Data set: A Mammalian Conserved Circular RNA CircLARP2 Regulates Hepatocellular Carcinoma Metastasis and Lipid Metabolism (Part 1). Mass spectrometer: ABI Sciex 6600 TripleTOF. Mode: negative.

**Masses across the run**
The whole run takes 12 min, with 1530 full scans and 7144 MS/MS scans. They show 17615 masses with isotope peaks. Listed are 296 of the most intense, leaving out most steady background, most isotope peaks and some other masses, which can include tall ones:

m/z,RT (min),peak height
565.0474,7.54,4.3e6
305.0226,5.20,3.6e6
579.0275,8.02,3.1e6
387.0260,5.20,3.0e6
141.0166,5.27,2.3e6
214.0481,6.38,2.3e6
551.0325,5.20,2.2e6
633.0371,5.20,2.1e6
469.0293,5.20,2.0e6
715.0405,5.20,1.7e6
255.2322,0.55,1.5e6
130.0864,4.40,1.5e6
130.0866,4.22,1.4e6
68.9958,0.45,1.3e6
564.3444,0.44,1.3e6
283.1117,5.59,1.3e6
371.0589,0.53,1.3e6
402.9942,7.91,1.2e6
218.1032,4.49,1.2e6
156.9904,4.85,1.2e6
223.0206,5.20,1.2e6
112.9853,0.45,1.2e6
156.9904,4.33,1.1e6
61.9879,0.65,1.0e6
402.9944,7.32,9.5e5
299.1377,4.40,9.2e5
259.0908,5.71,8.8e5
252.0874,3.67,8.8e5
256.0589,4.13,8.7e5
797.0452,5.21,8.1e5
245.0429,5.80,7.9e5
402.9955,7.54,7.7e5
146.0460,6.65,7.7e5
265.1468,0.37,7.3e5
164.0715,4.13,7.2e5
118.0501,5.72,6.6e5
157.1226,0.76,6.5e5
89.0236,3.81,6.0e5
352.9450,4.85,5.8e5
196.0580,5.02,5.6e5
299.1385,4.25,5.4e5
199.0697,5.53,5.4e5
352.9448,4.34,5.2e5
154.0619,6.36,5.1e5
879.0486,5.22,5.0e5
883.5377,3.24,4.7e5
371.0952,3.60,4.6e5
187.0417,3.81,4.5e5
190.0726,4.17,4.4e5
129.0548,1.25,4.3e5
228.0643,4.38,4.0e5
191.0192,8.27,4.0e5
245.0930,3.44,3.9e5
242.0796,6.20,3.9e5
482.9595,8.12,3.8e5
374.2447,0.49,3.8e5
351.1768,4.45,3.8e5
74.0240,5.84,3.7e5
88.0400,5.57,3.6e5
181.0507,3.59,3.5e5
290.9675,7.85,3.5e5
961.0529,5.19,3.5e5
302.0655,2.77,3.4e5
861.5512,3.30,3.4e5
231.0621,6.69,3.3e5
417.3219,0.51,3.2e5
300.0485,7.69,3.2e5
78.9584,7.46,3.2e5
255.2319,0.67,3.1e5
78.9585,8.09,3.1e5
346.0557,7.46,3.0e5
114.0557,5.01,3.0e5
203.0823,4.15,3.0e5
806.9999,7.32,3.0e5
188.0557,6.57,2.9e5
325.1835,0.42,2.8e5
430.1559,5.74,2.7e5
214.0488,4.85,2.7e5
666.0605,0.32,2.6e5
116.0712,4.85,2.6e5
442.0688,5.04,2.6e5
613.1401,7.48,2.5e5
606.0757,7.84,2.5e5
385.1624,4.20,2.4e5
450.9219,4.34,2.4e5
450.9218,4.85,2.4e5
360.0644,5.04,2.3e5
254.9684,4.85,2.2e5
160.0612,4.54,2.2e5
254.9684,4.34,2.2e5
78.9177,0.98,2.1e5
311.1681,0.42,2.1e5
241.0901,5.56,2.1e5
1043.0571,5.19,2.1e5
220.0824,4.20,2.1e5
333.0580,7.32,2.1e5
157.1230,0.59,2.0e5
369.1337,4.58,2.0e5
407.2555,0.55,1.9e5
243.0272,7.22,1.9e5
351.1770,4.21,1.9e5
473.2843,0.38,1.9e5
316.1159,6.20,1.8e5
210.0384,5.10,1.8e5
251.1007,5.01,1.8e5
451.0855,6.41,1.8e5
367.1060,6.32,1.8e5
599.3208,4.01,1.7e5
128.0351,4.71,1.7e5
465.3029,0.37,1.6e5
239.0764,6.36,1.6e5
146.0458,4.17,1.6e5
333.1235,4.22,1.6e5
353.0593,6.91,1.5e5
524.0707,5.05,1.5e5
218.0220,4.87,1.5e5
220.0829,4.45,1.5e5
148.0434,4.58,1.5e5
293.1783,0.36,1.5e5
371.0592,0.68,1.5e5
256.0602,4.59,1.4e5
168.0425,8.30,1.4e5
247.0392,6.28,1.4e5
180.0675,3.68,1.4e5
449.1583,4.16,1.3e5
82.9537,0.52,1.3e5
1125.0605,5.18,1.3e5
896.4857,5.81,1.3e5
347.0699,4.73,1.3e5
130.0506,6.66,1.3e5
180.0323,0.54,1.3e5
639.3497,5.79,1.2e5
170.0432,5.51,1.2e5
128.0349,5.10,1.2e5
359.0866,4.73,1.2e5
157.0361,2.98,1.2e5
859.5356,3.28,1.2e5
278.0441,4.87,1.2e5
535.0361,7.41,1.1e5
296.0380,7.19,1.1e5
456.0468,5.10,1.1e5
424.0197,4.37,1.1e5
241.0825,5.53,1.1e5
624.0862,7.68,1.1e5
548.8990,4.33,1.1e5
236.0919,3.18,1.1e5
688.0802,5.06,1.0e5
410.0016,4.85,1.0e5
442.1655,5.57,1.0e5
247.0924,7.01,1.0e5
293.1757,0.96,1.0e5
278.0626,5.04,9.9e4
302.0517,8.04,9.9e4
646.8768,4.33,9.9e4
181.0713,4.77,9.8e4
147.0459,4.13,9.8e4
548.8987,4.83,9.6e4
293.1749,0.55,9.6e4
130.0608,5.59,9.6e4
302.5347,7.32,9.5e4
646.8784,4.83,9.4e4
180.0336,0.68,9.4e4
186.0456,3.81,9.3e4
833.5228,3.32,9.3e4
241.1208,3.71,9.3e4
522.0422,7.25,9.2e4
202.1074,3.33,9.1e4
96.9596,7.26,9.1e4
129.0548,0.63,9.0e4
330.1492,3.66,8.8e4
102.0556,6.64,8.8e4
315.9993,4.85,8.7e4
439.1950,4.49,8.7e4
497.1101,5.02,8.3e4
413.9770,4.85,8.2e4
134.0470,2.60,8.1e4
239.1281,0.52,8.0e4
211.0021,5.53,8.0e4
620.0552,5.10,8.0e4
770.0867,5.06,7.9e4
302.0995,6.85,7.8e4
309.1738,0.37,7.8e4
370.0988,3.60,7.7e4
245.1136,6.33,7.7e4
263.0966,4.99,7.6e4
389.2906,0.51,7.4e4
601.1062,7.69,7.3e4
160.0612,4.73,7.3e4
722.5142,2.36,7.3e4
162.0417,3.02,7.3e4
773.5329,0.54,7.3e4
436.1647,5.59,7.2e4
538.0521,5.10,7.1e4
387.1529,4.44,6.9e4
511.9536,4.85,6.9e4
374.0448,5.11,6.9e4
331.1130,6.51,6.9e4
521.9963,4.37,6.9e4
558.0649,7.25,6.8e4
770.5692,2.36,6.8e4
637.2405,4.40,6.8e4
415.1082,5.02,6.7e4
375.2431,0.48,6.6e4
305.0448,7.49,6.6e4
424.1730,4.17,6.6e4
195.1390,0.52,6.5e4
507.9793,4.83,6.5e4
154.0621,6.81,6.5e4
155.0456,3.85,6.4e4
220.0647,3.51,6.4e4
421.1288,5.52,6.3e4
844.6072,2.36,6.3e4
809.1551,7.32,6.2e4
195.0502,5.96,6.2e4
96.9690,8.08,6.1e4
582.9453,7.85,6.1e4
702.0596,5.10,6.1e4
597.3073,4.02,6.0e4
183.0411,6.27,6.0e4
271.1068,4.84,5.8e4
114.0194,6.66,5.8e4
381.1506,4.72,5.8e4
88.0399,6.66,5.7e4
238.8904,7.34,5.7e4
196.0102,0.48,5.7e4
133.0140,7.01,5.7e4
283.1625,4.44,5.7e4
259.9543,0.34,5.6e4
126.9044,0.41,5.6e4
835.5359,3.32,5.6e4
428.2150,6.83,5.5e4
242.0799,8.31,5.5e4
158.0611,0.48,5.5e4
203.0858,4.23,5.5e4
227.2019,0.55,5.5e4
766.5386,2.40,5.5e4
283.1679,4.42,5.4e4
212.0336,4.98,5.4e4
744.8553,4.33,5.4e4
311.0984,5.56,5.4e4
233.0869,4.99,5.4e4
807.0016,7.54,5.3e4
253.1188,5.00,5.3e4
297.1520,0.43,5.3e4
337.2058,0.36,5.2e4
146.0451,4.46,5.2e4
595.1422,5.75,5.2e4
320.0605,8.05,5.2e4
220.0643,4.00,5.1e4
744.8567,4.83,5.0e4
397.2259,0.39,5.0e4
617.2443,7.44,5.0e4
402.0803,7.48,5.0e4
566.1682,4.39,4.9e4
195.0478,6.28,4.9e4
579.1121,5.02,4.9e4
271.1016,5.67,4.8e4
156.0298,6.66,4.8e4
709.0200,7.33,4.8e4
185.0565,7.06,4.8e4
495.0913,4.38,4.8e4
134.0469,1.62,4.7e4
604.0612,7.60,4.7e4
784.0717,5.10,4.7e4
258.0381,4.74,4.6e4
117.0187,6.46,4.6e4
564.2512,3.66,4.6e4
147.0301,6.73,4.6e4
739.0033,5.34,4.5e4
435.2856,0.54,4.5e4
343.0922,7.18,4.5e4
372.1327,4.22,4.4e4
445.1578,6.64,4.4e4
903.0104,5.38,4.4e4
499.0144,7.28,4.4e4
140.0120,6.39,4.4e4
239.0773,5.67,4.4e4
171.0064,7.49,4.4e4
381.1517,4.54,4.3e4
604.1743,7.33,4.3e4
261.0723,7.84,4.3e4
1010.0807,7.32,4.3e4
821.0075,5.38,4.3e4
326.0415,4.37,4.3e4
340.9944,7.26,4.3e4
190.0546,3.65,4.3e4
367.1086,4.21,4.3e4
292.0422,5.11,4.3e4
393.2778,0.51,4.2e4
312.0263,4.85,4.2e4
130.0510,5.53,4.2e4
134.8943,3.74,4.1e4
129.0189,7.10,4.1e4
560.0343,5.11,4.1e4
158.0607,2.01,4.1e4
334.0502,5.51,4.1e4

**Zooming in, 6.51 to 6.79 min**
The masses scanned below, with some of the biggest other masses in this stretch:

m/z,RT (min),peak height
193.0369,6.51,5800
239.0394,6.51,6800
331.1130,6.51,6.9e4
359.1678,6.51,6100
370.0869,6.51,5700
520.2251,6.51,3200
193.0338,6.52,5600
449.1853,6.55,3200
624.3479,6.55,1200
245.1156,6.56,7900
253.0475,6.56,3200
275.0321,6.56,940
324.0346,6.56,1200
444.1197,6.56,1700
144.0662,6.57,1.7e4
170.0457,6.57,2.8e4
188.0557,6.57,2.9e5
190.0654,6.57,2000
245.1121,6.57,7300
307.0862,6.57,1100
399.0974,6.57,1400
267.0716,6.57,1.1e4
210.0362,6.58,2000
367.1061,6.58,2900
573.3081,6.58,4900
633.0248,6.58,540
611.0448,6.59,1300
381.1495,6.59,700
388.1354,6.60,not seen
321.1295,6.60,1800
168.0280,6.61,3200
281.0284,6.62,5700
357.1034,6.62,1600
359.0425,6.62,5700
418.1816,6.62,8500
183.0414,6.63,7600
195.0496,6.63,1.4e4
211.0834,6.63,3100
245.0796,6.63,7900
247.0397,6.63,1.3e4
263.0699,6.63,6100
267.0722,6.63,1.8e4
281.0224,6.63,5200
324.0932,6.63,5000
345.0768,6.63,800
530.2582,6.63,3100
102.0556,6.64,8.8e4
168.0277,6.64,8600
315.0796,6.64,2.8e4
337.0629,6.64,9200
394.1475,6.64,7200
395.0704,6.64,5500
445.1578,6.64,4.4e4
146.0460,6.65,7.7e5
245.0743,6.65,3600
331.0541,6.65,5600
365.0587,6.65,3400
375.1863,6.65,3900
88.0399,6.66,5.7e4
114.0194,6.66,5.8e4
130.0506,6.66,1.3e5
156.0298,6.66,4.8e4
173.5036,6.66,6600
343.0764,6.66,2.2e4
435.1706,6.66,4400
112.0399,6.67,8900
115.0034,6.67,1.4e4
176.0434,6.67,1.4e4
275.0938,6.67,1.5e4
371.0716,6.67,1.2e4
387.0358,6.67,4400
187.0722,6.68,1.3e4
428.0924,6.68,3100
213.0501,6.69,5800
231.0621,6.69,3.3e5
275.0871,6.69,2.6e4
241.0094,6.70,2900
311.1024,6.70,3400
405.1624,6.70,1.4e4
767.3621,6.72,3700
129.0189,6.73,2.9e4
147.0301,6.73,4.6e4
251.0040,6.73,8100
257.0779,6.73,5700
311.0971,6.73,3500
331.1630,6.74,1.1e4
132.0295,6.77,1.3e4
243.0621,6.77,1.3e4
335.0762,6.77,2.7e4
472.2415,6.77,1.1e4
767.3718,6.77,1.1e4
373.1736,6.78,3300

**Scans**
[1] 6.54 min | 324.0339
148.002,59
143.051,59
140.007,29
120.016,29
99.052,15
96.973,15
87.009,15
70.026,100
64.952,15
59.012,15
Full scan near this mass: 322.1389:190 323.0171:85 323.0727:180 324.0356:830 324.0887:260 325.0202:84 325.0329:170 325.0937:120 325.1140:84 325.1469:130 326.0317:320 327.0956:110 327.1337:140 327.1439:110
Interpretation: Mass differences fit C6H8O6 to 148.002. Fragments with one fitting formula: 87.009 C3H3O3-. Formula: undetermined. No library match.

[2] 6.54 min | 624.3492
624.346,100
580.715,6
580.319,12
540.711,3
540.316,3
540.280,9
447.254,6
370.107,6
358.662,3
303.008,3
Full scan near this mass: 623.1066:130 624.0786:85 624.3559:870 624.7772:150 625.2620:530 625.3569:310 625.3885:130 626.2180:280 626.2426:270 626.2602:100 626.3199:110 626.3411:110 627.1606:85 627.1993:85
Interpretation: Formula: undetermined. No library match.

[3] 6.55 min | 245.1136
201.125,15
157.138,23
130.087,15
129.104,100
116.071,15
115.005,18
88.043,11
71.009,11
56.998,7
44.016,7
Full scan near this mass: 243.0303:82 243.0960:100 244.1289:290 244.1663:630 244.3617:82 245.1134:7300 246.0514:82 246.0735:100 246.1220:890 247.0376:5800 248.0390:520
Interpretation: Likely formula C10H18N2O5 ([M-H]-, ion C10H17N2O5-). (p = 0.94).
Peak assignments: 56.998 = C2HO2- loss of C8H16N2O3 | 115.005 = C4H3O4- loss of C6H14N2O | 116.071 = C5H10NO2- loss of C5H7NO3 | 129.104 = C6H13N2O- loss of C4H4O4 | 130.087 = C6H12NO2- loss of C4H5NO3 | 201.125 = C9H17N2O3- loss of CO2
Ranked candidates for C10H18N2O5 [M-H]-: 25% Ile-Asp, CCC(C)C(N)C(=O)NC(CC(=O)O)C(=O)O | 19% Leu-Asp, CC(C)CC(N)C(=O)NC(CC(=O)O)C(=O)O | 56% other

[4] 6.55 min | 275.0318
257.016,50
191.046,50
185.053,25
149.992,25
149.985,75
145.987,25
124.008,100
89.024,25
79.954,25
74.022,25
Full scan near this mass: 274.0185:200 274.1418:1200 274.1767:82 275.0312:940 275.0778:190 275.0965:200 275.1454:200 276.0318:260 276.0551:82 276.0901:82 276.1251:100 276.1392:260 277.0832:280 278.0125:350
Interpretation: Fragments with one fitting formula: 89.024 C3H5O3-. Formula: undetermined. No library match.

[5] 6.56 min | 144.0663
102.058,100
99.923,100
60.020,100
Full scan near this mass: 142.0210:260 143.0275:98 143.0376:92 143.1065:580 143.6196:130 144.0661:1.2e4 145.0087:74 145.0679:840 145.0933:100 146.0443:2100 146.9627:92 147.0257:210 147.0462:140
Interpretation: Likely formula C6H11NO3 ([M-H]-, ion C6H10NO3-). Much of the strong signal is not assigned to this ion.

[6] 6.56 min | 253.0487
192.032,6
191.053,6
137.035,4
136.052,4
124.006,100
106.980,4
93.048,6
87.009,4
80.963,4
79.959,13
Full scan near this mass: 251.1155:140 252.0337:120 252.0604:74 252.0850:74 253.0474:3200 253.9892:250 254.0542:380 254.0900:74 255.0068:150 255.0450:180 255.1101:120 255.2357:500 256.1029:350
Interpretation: Likely Glutaurine, NC(CCC(=O)NCCS(=O)(=O)O)C(=O)O (C7H14N2O6S, [M-H]-). (p = 0.80). Likely class: Carboxylic acids and derivatives.
Peak assignments: 87.009 = C3H3O3- loss of C4H10N2O3S | 93.048 = C2H9N2S- loss of C5H4O6 | 106.980 = C2H3O3S- loss of C5H10N2O3 | 124.006 = C2H6NO3S- taurine | 137.035 = C6H5N2O2-
Ranked candidates for C7H14N2O6S [M-H]-: 80% Glutaurine, NC(CCC(=O)NCCS(=O)(=O)O)C(=O)O | 20% other

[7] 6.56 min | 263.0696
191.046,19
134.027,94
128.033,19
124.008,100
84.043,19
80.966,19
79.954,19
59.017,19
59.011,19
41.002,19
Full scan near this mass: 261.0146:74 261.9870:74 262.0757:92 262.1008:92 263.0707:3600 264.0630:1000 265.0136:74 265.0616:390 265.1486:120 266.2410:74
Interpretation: Mass differences fit C5H7NO3 to 134.027. Fragments with one fitting formula: 41.002 C2HO-. Formula: undetermined. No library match.

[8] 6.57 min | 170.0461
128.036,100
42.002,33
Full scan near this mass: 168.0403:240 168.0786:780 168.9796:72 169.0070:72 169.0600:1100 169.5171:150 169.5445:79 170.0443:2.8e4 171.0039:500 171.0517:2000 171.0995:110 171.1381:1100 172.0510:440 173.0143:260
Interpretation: Tentative composition C7H8NO4-. (p = 0.74).
Peak assignments: 128.036 = C5H6NO3- loss of C2H2O

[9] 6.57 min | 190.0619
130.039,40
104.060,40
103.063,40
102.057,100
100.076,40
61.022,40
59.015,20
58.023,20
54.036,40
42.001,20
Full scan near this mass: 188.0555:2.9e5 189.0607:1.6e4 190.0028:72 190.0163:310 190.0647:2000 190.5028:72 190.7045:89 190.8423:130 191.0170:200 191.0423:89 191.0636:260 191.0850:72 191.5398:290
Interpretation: Mass differences fit C2H4O2 to 130.039. Fragments with one fitting formula: 59.015 C2H3O2-, 54.036 C3H4N-. Formula: undetermined. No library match. The spectrum may be mixed.

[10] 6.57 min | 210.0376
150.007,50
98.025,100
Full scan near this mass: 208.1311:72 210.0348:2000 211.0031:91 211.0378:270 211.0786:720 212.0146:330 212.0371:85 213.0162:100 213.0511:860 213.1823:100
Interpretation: Likely N-acetyl-dl-glutamic acid, CC(=O)NC(CCC(=O)O)C(=O)O (C7H11NO5, [M+Na-2H]-). This ion alone may not settle the call. (p = 0.73).
Peak assignments: 98.025 = C4H4NO2- loss of C3H5NaO3

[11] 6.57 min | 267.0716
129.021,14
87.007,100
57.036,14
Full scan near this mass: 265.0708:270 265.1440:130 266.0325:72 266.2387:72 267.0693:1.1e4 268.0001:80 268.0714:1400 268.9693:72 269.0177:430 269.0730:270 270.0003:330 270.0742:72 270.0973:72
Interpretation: Tentative composition C9H15O9-. This ion alone may not settle the call. Much of the strong signal is not assigned to this ion.

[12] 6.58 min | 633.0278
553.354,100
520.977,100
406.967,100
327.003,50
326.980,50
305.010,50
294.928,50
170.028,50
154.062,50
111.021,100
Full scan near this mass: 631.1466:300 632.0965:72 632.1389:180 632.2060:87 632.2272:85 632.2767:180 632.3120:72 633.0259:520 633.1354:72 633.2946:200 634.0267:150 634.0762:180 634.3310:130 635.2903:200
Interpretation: Tentatively O=c1ccn(C2OC3COP(=O)(O)OC4C(COP(=O)(O)OC3C2O)OC(n2ccc(=O)[nH]c2=O)C4O)c(=O)[nH]1 (C18H22N4O16P2, [M+Na-2H]-). This ion alone may not settle the call. (p = 0.58) The spectrum may be mixed.
Peak assignments: 154.062 = C6H8N3O2-

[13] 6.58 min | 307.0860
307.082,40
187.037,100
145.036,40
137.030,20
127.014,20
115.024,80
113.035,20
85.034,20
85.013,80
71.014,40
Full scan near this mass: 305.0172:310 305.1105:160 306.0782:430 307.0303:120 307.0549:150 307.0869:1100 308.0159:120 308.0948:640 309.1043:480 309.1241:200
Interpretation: Fragments with one fitting formula: 113.035 C4H5N2O2-, 71.014 C3H3O2-. Formula: undetermined. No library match.

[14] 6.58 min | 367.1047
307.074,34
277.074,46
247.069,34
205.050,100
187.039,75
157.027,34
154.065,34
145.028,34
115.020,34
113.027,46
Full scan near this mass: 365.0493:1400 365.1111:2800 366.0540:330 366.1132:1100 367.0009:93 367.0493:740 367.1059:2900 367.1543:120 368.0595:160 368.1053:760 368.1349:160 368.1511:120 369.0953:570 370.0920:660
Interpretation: Mass differences fit C6H10O5 to 205.050. Formula: undetermined. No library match.

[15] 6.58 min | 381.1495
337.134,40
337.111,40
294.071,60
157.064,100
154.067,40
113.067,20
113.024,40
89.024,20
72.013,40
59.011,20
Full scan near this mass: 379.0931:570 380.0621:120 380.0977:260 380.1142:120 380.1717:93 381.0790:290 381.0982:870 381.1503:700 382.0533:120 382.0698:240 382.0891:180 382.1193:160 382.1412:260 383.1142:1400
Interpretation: Fragments with one fitting formula: 113.024 C5H5O3-, 89.024 C3H5O3-. Formula: undetermined. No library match. The spectrum may be mixed.

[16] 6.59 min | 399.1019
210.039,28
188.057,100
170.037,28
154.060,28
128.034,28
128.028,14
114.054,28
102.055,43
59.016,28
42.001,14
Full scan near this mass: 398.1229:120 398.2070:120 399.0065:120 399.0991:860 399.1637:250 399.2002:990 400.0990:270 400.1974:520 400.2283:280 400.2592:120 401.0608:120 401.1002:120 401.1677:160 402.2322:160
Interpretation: Comes out with scan 10, and the two masses fit one molecule, C7H11NO5, as [M+Na-2H]- there and [2M+Na-2H]- here. Going by this scan only: Fragments with one fitting formula: 102.055 C4H8NO2-. Tentative formulas, best first: C18H18F3N2O3S- 0.16. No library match. The spectrum may be mixed.

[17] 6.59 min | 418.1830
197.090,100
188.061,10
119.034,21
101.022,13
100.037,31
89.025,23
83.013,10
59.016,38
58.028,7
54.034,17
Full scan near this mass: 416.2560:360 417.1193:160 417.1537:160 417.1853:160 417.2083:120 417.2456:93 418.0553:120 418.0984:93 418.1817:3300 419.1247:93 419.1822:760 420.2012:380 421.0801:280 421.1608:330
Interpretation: Likely formula C17H29N3O9 ([M-H]-, ion C17H28N3O9-). (p = 0.81).
Peak assignments: 54.034 = C3H4N- | 83.013 = C4H3O2- | 89.025 = C3H5O3- | 119.034 = C4H7O4-
Ranked candidates for C17H29N3O9 [M-H]-: 11% CC(=O)NC1C(OC(C)C(N)C(=O)N2CCCC2C(=O)O)OC(CO)C(O)C1O (in silico) | 7% CC(=O)NC1C(OC(C)C(NC(=O)C2CCCN2)C(=O)O)OC(CO)C(O)C1O (in silico) | 82% other

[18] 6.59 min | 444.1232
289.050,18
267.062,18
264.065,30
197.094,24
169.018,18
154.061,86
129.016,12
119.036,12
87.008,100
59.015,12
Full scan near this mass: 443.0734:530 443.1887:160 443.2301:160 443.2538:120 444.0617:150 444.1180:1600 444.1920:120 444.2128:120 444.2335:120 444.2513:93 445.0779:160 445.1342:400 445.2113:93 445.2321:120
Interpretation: Fragments with one fitting formula: 87.008 C3H3O3-, 59.015 C2H3O2-. Formula: undetermined. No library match.

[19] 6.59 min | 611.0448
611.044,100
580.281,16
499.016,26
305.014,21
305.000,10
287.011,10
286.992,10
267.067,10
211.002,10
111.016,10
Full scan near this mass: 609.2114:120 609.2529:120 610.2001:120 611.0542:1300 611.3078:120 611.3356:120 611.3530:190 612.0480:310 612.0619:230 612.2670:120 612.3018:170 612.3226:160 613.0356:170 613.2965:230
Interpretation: Likely formula C18H22N4O16P2 ([M-H]-, ion C18H21N4O16P2-). (p = 0.79).
Ranked candidates for C18H22N4O16P2 [M-H]-: 43% O=c1ccn(C2OC3COP(=O)(O)OC4C(COP(=O)(O)OC3C2O)OC(n2ccc(=O)[nH]c2=O)C4O)c(=O)[nH]1 | 20% O=c1ccn(C2OC3COP(=O)(O)OC4C(O)C(COP(=O)(O)OC3C2O)OC4n2ccc(=O)[nH]c2=O)c(=O)[nH]1 | 37% other

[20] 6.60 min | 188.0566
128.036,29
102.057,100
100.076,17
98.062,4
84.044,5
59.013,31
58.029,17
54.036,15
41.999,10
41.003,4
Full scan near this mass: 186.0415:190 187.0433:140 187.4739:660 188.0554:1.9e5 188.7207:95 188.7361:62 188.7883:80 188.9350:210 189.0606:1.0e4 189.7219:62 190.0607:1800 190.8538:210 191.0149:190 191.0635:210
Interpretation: Appears at about the same time as scan 10, and together they fit one molecule, C7H11NO5, as [M+Na-2H]- there and [M-H]- here. Putatively N-acetyl-dl-glutamic acid (C7H11NO5, [M-H]-): CC(O)=NC(CCC(=O)O)C(=O)O.
Peak assignments: 41.003 = C2HO- loss of C5H9NO4 | 41.999 = CNO- loss of C6H10O4 | 54.036 = C3H4N- loss of C4H6O5 | 58.029 = C2H4NO- loss of C5H6O4 | 59.013 = C2H3O2- acetate or sugar cross-ring ion | 100.076 = C5H10NO- loss of C2O4 | 102.057 = C4H8NO2- loss of C3H2O3 | 128.036 = C5H6NO3- (piece *CC(N=C(C)O)C(=O)O)

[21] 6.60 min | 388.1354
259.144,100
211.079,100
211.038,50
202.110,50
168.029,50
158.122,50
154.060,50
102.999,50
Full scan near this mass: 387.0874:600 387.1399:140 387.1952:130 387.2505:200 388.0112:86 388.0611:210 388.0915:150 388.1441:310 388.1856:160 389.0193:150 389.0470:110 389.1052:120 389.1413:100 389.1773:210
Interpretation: Likely formula C11H21N3O5 ([M+CF3COO]-, ion C13H21F3N3O7-). This ion alone may not settle the call. (p = 0.74).
Peak assignments: 154.060 = C4H7F3N3- | 168.029 = C7H6NO4- | 202.110 = C12H14N2O-• | 211.079 = C8H13F2O4- loss of C5H8FN3O3 | 259.144 = C12H20FN2O3- loss of CHF2NO4

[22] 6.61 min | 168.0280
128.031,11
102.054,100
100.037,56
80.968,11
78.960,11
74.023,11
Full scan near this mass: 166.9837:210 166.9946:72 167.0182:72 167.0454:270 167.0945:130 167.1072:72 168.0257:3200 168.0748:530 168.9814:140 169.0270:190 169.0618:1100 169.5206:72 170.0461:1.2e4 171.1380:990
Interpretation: The ion is C5H7NNaO4-. This ion alone may not settle the call. Much of the strong signal is not assigned to this ion.

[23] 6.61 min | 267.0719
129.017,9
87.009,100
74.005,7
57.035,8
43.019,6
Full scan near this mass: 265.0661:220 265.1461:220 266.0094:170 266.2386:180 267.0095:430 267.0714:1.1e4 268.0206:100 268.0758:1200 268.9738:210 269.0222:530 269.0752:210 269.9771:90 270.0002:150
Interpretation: Tentatively deamino-beta-neuraminic acid, O=C(O)C1(O)CC(O)C(O)C(C(O)C(O)CO)O1 (C9H16O9, [M-H]-). (p = 0.62).
Peak assignments: 43.019 = C2H3O- | 57.035 = C3H5O- | 87.009 = C3H3O3- loss of C6H12O6
Ranked candidates for C9H16O9 [M-H]-: 62% deamino-beta-neuraminic acid, O=C(O)C1(O)CC(O)C(O)C(C(O)C(O)CO)O1 | 18% siaX, O=C(O)C(=O)CC(O)C(O)C(O)C(O)C(O)CO | 20% other

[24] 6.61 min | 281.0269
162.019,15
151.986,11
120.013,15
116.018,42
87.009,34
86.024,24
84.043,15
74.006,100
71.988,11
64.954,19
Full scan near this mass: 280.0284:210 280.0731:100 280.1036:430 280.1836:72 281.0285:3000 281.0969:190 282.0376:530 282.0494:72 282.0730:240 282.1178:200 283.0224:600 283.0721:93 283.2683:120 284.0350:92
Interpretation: Tentatively n-monoacetylcystine, CC(=O)NC(CSSCC(N)C(=O)O)C(=O)O (C8H14N2O5S2, [M-H]-). (p = 0.62). Likely class: Carboxylic acids and derivatives.
Peak assignments: 74.006 = C2H4NS- | 86.024 = C3H4NO2- loss of C5H9NO3S2 | 87.009 = C3H3O3- loss of C5H10N2O2S2 | 116.018 = C4H6NOS- loss of C4H7NO4S | 120.013 = C3H6NO2S- loss of C5H7NO3S
Ranked candidates for C8H14N2O5S2 [M-H]-: 62% n-monoacetylcystine, CC(=O)NC(CSSCC(N)C(=O)O)C(=O)O | 4% CC(=O)OC(=O)C(N)CSSCC(N)C(=O)O | 4% CC(=O)C(SSCC(N)C(=O)O)C(N)C(=O)O | 30% other

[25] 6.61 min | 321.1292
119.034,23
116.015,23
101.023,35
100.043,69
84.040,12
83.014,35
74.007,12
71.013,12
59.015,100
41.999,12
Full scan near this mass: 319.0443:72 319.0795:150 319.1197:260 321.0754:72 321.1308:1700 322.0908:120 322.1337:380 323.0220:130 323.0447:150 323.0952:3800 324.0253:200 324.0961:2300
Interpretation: Fragments with one fitting formula: 83.014 C4H3O2-, 71.013 C3H3O2-, 59.015 C2H3O2-. Formula: undetermined. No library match.

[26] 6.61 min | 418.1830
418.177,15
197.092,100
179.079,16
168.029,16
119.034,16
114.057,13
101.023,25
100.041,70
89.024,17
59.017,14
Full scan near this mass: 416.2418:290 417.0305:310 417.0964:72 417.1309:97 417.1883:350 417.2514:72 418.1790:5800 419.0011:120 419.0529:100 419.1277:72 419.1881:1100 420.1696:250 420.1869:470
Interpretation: Likely formula C17H29N3O9 ([M-H]-, ion C17H28N3O9-). (p = 0.81).
Peak assignments: 89.024 = C3H5O3- | 100.041 = C4H6NO2- | 119.034 = C4H7O4- | 168.029 = C7H6NO4- | 197.092 = C9H13N2O3-
Ranked candidates for C17H29N3O9 [M-H]-: 11% CC(=O)NC1C(OC(C)C(N)C(=O)N2CCCC2C(=O)O)OC(CO)C(O)C1O (in silico) | 7% CC(=O)NC1C(OC(C)C(NC(=O)C2CCCN2)C(=O)O)OC(CO)C(O)C1O (in silico) | 82% other

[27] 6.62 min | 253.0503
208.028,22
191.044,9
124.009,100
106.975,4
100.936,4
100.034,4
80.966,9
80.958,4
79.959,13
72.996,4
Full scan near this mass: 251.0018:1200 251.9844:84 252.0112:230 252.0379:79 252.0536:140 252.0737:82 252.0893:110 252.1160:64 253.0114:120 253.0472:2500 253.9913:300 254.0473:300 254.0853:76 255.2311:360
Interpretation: Likely Glutaurine, NC(CCC(=O)NCCS(=O)(=O)O)C(=O)O (C7H14N2O6S, [M-H]-). (p = 0.80).
Peak assignments: 80.966 = HO3S- loss of C7H12N2O3 | 124.009 = C5H4N2S-• | 208.028 = C6H10NO5S- loss of CH3NO
Ranked candidates for C7H14N2O6S [M-H]-: 80% Glutaurine, NC(CCC(=O)NCCS(=O)(=O)O)C(=O)O | 20% other

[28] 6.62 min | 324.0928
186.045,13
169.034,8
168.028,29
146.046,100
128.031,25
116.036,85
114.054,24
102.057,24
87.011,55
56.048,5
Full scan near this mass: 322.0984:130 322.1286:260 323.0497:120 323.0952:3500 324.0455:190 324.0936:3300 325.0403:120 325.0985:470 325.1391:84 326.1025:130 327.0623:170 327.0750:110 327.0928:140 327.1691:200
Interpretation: Tentative composition C11H18NO10-. (p = 0.64).
Peak assignments: 102.057 = C4H8NO2- | 116.036 = C4H6NO3- | 146.046 = C5H8NO4- loss of C6H10O6 | 169.034 = C4H9O7- loss of C7H9NO3
Ranked candidates for C11H19NO10 [M-H]-: 19% O=C(O)CCC(NCC(O)C(O)C(O)C(O)C(=O)O)C(=O)O | 10% N-Glycolylneuraminic acid, O=C(CO)NC1C(O)CC(O)(C(=O)O)OC1C(O)C(O)CO | 4% O=C(O)CCC(NC(=O)C(O)C(O)C(O)C(O)CO)C(=O)O | 67% other

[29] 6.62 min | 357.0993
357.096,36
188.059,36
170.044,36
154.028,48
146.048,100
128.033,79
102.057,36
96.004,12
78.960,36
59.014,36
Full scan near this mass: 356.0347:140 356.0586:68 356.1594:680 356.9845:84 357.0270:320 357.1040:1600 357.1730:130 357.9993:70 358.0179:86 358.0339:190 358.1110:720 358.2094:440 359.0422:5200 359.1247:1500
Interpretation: Fragments with one fitting formula: 102.057 C4H8NO2-, 59.014 C2H3O2-. Formula: undetermined. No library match.

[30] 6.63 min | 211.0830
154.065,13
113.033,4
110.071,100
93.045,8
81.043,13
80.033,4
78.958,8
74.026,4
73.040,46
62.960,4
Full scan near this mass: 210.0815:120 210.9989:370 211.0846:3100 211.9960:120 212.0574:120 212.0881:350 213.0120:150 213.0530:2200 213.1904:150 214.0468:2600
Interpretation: The ion is C8H11N4O3-. This scan alone may not settle the call.

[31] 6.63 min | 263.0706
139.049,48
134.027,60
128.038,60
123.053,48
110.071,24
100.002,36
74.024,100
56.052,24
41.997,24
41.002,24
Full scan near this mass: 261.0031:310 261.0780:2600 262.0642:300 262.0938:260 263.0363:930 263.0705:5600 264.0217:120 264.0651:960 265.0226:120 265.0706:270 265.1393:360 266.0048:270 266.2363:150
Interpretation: Mass differences fit C5H7NO3 to 134.027. Fragments with one fitting formula: 74.024 C2H4NO2-, 41.002 C2HO-. Tentative formulas, best first: C9H15N2O5S- 0.13. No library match.

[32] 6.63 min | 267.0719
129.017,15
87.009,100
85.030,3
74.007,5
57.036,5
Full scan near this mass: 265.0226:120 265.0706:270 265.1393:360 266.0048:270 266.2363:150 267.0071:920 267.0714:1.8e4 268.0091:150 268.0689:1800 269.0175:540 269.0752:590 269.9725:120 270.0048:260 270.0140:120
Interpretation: Tentative composition C9H15O9-. This ion alone may not settle the call. (p = 0.80).
Peak assignments: 87.009 = C3H3O3- loss of C6H12O6

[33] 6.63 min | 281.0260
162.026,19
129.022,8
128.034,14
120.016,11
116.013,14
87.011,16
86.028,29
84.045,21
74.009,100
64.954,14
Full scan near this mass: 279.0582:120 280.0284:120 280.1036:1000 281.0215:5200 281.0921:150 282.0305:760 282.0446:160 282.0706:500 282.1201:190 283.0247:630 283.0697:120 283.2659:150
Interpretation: Tentative composition C8H13N2O5S2-. This scan alone may not settle the call.

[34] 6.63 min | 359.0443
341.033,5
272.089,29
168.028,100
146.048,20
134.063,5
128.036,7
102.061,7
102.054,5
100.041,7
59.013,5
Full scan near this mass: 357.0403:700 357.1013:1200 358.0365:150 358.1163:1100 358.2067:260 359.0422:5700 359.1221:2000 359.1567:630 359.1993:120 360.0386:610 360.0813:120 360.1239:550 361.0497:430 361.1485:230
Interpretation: Fragments with one fitting formula: 100.041 C4H6NO2-, 59.013 C2H3O2-. Formula: undetermined. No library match.

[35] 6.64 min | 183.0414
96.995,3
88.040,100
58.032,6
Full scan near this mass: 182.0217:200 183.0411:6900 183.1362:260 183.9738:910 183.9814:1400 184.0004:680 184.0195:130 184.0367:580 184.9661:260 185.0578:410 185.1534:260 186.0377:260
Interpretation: Tentative composition C7H7N2O4-.

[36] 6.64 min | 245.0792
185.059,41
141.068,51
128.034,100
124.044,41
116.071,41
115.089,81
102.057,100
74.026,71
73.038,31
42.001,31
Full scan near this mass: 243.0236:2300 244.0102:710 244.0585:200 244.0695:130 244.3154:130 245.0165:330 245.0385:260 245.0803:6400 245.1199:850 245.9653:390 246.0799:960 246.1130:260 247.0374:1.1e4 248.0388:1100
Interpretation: The ion is C9H13N2O6-. This scan alone may not settle the call.

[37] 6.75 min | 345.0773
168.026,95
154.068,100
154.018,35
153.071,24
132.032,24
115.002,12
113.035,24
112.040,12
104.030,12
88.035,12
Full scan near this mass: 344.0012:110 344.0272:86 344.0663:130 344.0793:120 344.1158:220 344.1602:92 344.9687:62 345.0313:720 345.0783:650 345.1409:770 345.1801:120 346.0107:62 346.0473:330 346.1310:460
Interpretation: Fragments with one fitting formula: 113.035 C4H5N2O2-, 112.040 C5H6NO2-. Formula: undetermined. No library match. The spectrum may be mixed.

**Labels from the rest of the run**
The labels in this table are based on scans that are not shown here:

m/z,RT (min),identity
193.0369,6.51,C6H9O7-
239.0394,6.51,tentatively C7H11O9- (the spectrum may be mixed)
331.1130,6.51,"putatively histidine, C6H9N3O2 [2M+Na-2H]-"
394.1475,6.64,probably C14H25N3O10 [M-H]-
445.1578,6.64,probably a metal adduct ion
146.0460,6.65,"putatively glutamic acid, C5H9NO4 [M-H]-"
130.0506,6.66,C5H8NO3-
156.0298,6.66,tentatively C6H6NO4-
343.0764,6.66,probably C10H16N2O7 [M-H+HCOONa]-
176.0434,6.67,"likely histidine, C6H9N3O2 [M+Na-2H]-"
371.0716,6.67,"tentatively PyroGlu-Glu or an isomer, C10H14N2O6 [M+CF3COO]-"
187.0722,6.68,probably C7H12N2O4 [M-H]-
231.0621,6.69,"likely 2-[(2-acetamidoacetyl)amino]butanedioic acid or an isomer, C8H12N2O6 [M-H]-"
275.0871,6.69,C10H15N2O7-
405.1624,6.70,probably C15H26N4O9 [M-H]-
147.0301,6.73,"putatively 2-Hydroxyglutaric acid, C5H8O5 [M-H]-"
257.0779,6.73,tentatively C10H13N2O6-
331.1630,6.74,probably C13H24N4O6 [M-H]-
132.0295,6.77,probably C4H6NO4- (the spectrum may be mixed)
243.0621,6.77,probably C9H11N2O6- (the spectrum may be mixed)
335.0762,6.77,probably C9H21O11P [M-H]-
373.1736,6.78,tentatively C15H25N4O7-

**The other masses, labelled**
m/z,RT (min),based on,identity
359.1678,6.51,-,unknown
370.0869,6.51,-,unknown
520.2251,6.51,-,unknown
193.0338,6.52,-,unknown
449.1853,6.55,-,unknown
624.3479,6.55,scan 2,unknown
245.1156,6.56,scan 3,probably C10H18N2O5 [M-H]-
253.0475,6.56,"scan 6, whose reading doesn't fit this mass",unknown
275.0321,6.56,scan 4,unknown
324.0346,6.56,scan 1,unknown
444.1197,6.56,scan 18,unknown
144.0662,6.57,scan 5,probably C6H11NO3 [M-H]- (the spectrum may be mixed)
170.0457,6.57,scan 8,tentatively C7H8NO4-
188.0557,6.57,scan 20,"putatively N-acetyl-dl-glutamic acid, C7H11NO5 [M-H]-"
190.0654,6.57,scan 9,unknown
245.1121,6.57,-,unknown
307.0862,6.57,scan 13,unknown
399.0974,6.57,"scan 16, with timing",probably [2M+Na-2H]- of the molecule that gives 188.0557 (putatively N-acetyl-dl-glutamic acid)
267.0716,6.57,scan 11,tentatively C9H15O9- (the spectrum may be mixed)
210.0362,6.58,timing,probably [M+Na-2H]- of the molecule that gives 188.0557 (putatively N-acetyl-dl-glutamic acid)
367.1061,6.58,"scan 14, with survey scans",probably an isotope peak of 365.1062
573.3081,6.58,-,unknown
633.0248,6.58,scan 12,"tentatively O=c1ccn(C2OC3COP(=O)(O)OC4C(COP(=O)(O)OC3C2O)OC(n2ccc(=O)[nH]c2=O)C4O)c(=O)[nH]1, C18H22N4O16P2 [M+Na-2H]- (the spectrum may be mixed)"
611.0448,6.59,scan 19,probably C18H22N4O16P2 [M-H]-
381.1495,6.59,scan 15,unknown
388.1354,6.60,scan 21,"probably C11H21N3O5 [M+CF3COO]- (not in the survey scan, so doubtful)"
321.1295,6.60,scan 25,unknown
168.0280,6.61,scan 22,probably C5H7NNaO4- (the spectrum may be mixed)
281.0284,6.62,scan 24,"tentatively n-monoacetylcystine, C8H14N2O5S2 [M-H]-"
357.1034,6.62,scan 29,unknown
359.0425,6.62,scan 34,unknown
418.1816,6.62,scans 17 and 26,probably C17H29N3O9 [M-H]-
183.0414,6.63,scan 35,tentatively C7H7N2O4-
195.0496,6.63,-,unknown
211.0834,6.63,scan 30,probably C8H11N4O3-
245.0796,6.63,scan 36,probably C9H13N2O6-
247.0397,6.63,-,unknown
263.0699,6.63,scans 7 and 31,unknown
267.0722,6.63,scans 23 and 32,"tentatively deamino-beta-neuraminic acid, C9H16O9 [M-H]-"
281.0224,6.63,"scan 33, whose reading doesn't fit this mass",unknown
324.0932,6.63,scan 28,tentatively C11H18NO10-
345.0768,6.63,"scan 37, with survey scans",probably an isotope peak of 343.0764
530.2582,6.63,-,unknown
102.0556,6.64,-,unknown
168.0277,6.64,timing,probably [M+Na-2H]- of the molecule that gives 146.0460 (putatively glutamic acid)
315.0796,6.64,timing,probably [2M+Na-2H]- of the molecule that gives 146.0460 (putatively glutamic acid)
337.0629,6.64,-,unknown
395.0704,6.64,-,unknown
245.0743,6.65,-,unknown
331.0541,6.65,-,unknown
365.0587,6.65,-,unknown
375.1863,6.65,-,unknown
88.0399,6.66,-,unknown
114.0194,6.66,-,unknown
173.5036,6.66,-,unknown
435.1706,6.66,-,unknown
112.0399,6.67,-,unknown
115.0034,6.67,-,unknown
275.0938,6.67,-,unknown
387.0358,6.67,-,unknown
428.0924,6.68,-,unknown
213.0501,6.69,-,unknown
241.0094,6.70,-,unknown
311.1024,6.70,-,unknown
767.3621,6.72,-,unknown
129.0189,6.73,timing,probably [M-H-H2O]- of the molecule that gives 147.0301 (putatively 2-Hydroxyglutaric acid)
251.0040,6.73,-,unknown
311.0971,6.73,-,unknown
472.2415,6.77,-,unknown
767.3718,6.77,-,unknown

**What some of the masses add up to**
- At 6.57 min, 3 masses probably come from one molecule, putatively N-acetyl-dl-glutamic acid (C7H11NO5): 188.0557 [M-H]-, 210.0362 [M+Na-2H]- and 399.0974 [2M+Na-2H]-.
- At 6.65 min, 3 masses probably come from one molecule, putatively glutamic acid (C5H9NO4): 146.0460 [M-H]-, 168.0277 [M+Na-2H]- and 315.0796 [2M+Na-2H]-.
- At 6.73 min, 2 masses probably come from one molecule, putatively 2-Hydroxyglutaric acid (C5H8O5): 147.0301 [M-H]- and 129.0189 [M-H-H2O]-.